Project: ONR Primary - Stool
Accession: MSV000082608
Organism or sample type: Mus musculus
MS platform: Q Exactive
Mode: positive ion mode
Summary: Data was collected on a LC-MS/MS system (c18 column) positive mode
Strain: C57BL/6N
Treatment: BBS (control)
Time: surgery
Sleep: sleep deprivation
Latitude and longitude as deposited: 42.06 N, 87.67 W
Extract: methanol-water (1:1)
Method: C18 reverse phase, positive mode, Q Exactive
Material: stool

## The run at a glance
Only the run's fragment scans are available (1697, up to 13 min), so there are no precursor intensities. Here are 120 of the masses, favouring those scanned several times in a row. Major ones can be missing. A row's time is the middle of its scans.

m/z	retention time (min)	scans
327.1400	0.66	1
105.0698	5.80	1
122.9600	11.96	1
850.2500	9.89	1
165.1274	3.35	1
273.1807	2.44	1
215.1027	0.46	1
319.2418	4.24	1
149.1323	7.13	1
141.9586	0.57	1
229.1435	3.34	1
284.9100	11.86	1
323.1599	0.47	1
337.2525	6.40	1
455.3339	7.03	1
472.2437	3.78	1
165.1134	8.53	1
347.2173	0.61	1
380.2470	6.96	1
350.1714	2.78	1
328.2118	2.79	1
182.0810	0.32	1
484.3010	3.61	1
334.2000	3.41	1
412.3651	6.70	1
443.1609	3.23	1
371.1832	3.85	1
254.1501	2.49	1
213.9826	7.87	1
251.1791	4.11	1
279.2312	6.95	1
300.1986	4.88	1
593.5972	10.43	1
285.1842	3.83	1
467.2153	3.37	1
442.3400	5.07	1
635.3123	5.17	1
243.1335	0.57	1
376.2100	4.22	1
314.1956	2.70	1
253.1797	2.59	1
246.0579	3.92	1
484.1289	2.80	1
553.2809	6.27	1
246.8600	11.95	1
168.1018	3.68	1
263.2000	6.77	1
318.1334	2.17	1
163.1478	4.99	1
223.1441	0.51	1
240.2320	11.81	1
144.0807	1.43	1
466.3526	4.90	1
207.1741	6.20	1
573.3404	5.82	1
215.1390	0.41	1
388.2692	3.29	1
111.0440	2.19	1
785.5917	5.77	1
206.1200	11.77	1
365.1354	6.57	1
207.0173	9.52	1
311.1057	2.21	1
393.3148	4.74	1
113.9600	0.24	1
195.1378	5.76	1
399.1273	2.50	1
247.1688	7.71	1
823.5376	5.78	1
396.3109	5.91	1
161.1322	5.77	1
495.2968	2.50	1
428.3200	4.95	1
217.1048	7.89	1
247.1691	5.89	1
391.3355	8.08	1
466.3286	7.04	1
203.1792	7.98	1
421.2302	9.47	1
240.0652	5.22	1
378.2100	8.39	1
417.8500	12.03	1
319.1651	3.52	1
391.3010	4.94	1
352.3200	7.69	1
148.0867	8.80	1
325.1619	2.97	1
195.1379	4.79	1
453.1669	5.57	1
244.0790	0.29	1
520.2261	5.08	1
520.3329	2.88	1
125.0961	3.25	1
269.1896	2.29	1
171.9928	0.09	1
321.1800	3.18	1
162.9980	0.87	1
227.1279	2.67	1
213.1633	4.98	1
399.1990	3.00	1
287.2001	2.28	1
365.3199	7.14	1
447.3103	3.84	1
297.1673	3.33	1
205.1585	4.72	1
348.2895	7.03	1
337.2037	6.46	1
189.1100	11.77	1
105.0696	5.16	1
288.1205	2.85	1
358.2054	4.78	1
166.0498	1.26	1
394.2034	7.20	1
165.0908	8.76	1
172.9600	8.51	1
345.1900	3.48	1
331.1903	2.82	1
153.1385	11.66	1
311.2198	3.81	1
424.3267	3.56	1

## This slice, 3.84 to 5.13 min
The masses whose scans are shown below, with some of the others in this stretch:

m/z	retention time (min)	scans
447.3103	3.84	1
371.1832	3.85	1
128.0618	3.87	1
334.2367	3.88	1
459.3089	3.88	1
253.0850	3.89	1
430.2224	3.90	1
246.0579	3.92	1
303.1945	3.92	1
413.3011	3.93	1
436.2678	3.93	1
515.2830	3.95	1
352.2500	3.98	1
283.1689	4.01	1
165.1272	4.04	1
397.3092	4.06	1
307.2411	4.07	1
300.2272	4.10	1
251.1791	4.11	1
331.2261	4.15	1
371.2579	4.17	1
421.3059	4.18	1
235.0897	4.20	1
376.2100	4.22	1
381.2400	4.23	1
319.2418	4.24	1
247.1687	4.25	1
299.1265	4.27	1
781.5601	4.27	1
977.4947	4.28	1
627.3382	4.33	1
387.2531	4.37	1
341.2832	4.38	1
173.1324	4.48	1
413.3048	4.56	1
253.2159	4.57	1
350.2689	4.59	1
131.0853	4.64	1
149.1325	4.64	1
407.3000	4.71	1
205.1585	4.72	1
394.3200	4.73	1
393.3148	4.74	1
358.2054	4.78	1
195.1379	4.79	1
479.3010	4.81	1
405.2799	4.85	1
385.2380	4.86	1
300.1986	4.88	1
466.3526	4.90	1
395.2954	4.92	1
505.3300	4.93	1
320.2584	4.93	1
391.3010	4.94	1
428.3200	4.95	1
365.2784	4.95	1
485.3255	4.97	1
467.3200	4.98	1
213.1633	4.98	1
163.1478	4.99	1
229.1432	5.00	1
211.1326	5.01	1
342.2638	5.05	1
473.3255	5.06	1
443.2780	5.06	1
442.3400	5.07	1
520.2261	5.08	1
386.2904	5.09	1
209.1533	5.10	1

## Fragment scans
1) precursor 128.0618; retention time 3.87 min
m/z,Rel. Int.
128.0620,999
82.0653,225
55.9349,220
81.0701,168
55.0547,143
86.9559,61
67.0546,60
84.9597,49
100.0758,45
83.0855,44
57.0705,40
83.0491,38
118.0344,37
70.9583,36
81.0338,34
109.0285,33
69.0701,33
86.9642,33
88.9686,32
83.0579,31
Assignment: Small ions: 67.0546 C5H7+.

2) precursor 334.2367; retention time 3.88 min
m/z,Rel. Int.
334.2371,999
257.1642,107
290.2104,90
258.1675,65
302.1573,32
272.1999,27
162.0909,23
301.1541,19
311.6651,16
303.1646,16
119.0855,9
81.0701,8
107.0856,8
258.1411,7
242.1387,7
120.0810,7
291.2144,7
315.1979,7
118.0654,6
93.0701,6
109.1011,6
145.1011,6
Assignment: Ion formula probably C20H32NO3+. This scan alone may not settle the call.

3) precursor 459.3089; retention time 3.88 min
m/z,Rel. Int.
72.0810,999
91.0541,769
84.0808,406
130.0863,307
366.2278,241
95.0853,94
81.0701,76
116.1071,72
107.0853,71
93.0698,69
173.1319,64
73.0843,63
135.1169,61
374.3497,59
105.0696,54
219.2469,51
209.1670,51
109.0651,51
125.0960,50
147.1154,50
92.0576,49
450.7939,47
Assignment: Small ions: 130.0863 C6H12NO2+, 95.0853 C7H11+, 91.0541 C7H7+, 84.0808 C5H10N+, 72.0810 C4H10N+. Often a marker: 91.0541 (benzyl or tropylium), 84.0808 (lysine or pipecolate immonium); isomers are possible.

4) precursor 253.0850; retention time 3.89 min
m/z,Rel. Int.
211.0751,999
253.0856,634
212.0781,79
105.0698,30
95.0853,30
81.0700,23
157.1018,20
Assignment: Mass differences fit C2H2O to 211.0751. Ion C16H13O3+, likely [M+H]+ of C16H12O3; structure open.

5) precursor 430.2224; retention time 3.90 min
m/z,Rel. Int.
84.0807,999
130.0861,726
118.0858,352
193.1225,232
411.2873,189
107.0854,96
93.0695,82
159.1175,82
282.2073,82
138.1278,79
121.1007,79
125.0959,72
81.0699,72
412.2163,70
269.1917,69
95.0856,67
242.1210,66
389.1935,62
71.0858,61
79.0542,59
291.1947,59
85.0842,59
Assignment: Ion formula probably C24H32NO6+.

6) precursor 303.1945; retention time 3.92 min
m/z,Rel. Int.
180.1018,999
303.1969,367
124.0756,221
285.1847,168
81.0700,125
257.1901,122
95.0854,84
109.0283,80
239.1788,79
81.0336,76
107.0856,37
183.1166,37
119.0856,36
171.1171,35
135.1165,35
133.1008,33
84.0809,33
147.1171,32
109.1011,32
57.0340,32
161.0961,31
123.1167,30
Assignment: Mass differences fit H2O to 285.1847, CH2O2 to 257.1901. Ion formula probably C19H27O3+. This scan alone may not settle the call. Much of the strong signal is not assigned to this ion.

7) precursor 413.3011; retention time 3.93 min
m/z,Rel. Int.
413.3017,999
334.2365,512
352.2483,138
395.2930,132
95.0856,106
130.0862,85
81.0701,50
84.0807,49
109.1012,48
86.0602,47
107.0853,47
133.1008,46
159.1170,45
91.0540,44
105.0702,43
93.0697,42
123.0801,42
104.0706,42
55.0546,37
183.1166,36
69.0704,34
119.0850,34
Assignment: Ion formula probably C22H41N2O5+. This scan alone may not settle the call.

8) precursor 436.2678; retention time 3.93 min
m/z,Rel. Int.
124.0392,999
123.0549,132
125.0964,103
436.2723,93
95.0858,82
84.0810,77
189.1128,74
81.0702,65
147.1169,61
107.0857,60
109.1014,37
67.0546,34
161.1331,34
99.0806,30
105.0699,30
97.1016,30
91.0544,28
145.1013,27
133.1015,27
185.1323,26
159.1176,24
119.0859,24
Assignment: Small ions: 125.0964 C8H13O+, 124.0392 C6H6NO2+, 95.0858 C7H11+, 84.0810 C5H10N+, 81.0702 C6H9+. Formula candidates: C24H38NO6+ 0.45.

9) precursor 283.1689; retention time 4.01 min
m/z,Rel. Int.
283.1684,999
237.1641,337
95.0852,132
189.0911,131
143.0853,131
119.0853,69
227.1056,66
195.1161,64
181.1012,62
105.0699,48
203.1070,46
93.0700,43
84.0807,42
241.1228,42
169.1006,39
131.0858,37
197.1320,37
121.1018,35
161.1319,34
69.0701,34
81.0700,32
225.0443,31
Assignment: The ion is best explained as C19H23O2+.

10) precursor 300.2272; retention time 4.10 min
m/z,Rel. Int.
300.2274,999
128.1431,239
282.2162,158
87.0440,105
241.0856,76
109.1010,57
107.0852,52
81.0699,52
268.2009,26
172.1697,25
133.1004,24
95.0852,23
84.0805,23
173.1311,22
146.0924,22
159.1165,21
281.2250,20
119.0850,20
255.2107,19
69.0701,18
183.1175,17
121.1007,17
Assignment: Formula only (level 4): C15H29N3O3, [M+H]+.

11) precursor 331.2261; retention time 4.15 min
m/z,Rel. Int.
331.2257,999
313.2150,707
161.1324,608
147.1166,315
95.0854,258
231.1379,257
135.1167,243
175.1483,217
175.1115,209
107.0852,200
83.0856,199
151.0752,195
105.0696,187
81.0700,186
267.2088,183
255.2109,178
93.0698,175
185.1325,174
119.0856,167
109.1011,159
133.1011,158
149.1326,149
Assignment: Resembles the [M+H-2H2O]+ spectrum of Muricholic acid (CC(CCC(=O)O)C1CCC2C3C(O)C(O)C4CC(O)CCC4(C)C3CCC12C, m/z 373.2737); the precursor differs by -C3H6. That gives C21H31O3+. The link is tentative.

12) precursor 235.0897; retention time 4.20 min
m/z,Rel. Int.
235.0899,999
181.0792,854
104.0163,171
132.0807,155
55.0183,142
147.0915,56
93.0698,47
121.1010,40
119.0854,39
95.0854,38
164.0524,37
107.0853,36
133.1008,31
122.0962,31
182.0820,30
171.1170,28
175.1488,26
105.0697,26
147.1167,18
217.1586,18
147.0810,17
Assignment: Ion C12H15N2OS+, likely [M+H]+ of C12H14N2OS; structure open. Likely class: Benzene and substituted derivatives.
Candidates for C12H14N2OS [M+H]+, with the chance of each: 2-(2,6-dimethylphenyl)imino-1,3-thiazinan-4-one, Cc1cccc(C)c1N=C1NC(=O)CCS1 (0.49); 2-(2,4-dimethylphenyl)imino-1,3-thiazinan-4-one, Cc1ccc(N=C2NC(=O)CCS2)c(C)c1 (0.13); none of these (0.38)

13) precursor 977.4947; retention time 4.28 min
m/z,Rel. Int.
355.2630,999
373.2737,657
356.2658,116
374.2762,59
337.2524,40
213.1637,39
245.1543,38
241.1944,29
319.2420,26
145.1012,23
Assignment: Composition C48H81O16S2+; not identified further. Likely class: Steroids and steroid derivatives.
Candidates for C24H40O8S [2M+H]+, with the chance of each: Cholic acid 3-sulfate, CC(CCC(=O)O)C1CCC2C3C(O)CC4CC(OS(=O)(=O)O)CCC4(C)C3CC(O)C12C (0.13); none of these (0.87)

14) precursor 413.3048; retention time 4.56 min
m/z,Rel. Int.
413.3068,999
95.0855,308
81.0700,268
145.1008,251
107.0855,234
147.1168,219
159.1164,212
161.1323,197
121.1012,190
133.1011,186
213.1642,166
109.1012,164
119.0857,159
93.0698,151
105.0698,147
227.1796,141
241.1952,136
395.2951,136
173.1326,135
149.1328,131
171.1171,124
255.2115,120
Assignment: Level 3: related to the [M+H]+ ion of Dehydroeburicoic acid, C=C(CCC(C(=O)O)C1CCC2(C)C3=CCC4C(C)(CCC(O)C4(C)C)C3=CCC12C)C(C)C, with -C4H8 (-56.0626 Da). Formula C27H40O3, [M+H]+. The link is tentative.

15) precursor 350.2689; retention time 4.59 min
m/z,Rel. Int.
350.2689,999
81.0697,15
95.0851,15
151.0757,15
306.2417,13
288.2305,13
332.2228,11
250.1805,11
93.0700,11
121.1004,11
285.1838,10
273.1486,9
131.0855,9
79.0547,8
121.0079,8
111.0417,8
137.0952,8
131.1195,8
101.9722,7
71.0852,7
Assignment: Composition C21H36NO3+; not identified further.

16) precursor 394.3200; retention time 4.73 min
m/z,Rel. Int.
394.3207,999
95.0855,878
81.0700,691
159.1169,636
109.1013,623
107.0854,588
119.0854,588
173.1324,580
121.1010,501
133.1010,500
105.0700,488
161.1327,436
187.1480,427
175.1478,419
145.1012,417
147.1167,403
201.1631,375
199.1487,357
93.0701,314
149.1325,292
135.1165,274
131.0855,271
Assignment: C26H40N3+ fits the precursor's mass; [M+H]+ of C26H39N3. Structure not assigned.

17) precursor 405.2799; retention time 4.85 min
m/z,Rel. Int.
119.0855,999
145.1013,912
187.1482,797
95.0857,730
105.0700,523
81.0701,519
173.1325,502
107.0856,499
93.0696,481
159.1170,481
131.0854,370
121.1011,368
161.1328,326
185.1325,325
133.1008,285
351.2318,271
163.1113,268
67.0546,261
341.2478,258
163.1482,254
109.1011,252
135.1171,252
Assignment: Ion formula probably C28H37O2+. This ion alone may not settle the call.

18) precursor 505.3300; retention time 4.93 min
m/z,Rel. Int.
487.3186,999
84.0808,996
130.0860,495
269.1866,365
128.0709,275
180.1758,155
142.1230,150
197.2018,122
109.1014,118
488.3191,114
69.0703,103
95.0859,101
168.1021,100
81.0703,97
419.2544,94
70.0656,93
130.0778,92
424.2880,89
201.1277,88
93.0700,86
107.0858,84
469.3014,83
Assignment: Mass differences fit H2O to 487.3186. Small ions: 142.1230 C8H16NO+, 128.0709 C6H10NO2+, 109.1014 C8H13+, 84.0808 C5H10N+, 69.0703 C5H9+. Often a marker: 84.0808 (lysine or pipecolate immonium); isomers are possible. Formula candidates: C25H49N2O6S+ 0.47.

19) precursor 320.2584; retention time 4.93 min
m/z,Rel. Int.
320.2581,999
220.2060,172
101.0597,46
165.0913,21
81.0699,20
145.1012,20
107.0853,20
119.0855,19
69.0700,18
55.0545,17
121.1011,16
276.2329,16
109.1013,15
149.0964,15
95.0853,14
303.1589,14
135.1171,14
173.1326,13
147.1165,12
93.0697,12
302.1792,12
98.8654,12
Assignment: Composition C20H34NO2+; not identified further.

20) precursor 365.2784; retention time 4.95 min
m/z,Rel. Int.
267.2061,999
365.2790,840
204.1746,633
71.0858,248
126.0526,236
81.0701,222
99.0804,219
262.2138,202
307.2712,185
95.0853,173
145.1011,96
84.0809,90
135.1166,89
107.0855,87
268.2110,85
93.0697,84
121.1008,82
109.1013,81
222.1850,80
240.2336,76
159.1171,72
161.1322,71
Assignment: Composition C19H38N2NaO3+; not identified further. This ion alone may not settle the call.

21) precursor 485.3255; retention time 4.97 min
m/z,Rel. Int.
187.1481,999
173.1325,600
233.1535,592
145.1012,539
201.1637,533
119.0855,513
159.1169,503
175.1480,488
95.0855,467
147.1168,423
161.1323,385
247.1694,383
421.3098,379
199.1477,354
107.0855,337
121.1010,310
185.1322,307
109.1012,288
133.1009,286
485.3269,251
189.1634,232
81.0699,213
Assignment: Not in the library, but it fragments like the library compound (C=C(C)C1CCC2(C(=O)O)CCC3(C)C(CCC4C5(C)CCC(=O)C(C)(C)C5C(O)CC43C)C12) offset by +13.9793 = +O -H2. Likely C30H44O5, observed as [M+H]+. Probably CH2 oxidized to a carbonyl; the site is not known. The scaffold is a hypothesis.

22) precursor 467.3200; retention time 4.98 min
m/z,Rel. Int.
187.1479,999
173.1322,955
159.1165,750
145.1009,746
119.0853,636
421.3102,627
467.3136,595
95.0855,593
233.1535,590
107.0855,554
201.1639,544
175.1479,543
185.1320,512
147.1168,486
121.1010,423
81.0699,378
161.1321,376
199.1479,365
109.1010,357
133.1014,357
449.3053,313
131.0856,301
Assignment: Small ions: 173.1322 C13H17+, 159.1165 C12H15+, 145.1009 C11H13+, 119.0853 C9H11+, 95.0855 C7H11+. Formula candidates: C23H47O9+ 0.70. If right, neutral C23H46O9, [M+H]+.

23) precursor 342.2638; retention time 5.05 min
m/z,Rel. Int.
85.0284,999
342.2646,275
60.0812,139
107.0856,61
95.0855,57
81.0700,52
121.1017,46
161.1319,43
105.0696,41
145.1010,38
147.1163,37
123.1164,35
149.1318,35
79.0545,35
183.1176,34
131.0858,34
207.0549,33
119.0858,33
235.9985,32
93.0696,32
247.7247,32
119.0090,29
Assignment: Composition C19H36NO4+; not identified further. Likely class: Fatty Acyls.

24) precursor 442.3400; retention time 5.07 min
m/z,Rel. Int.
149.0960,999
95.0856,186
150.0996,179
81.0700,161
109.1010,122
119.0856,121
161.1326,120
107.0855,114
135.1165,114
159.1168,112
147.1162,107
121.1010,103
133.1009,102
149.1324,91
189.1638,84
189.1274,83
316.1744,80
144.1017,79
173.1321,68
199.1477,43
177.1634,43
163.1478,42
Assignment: Composition C29H45O3+; not identified further. What was isolated is the M+1 isotope of that ion.

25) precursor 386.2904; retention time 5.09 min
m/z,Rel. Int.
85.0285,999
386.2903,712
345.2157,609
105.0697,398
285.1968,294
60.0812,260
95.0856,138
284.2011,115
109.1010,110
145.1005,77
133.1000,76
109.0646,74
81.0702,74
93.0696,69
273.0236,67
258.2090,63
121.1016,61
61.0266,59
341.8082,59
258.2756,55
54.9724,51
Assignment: Level 3: CAR 14:1;O | C21H39NO5 | [M+H]+.

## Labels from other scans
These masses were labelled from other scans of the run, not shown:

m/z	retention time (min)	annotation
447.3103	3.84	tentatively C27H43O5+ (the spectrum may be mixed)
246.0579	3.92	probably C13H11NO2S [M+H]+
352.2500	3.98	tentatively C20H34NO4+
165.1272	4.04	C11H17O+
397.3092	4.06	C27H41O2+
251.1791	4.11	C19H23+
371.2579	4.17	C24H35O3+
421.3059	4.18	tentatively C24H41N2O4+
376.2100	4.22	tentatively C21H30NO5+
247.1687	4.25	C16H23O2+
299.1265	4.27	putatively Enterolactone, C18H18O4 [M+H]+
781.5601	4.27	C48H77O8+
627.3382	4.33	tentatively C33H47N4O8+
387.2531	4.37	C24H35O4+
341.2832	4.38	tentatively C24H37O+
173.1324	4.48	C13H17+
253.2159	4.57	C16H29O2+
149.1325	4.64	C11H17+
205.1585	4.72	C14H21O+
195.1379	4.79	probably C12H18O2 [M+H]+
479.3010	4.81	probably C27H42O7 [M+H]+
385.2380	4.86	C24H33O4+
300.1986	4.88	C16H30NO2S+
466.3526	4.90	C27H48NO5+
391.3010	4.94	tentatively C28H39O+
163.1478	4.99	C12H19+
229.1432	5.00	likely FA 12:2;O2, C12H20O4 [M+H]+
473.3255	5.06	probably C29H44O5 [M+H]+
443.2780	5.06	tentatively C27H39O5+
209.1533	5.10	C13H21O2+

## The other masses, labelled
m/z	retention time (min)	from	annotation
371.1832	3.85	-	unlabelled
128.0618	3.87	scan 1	unlabelled
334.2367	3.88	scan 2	tentatively C20H32NO3+
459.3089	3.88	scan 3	unlabelled
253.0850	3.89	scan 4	probably C16H12O3 [M+H]+
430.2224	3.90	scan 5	tentatively C24H32NO6+
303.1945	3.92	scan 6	tentatively C19H27O3+ (the spectrum may be mixed)
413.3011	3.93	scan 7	tentatively C22H41N2O5+
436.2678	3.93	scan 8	unlabelled
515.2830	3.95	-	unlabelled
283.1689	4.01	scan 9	C19H23O2+
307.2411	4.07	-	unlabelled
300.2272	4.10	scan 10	probably C15H29N3O3 [M+H]+
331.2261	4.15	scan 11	C21H31O3+
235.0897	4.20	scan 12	probably C12H14N2OS [M+H]+
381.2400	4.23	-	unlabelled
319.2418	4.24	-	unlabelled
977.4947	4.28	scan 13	C48H81O16S2+
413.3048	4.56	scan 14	probably C27H40O3 [M+H]+
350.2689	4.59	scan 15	C21H36NO3+
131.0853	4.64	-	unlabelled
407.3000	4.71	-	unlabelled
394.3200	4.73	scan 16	probably C26H39N3 [M+H]+
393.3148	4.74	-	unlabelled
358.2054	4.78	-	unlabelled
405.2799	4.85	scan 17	tentatively C28H37O2+
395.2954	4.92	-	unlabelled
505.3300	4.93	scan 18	unlabelled
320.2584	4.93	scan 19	C20H34NO2+
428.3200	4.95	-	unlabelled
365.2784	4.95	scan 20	probably C19H38N2NaO3+
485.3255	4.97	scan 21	probably C30H44O5 [M+H]+
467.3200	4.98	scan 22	unlabelled
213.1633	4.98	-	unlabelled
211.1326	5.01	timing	probably [M+H-H2O]+ of the molecule that gives 229.1432 (likely FA 12:2;O2)
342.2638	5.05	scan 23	C19H36NO4+
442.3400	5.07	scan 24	perhaps an isotope peak of C29H45O3+
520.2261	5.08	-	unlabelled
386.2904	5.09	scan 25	CAR 14:1;O, C21H39NO5 [M+H]+

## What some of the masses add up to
- At 5.00 min, 2 masses probably come from one molecule, likely FA 12:2;O2 (C12H20O4): 229.1432 [M+H]+ and 211.1326 [M+H-H2O]+.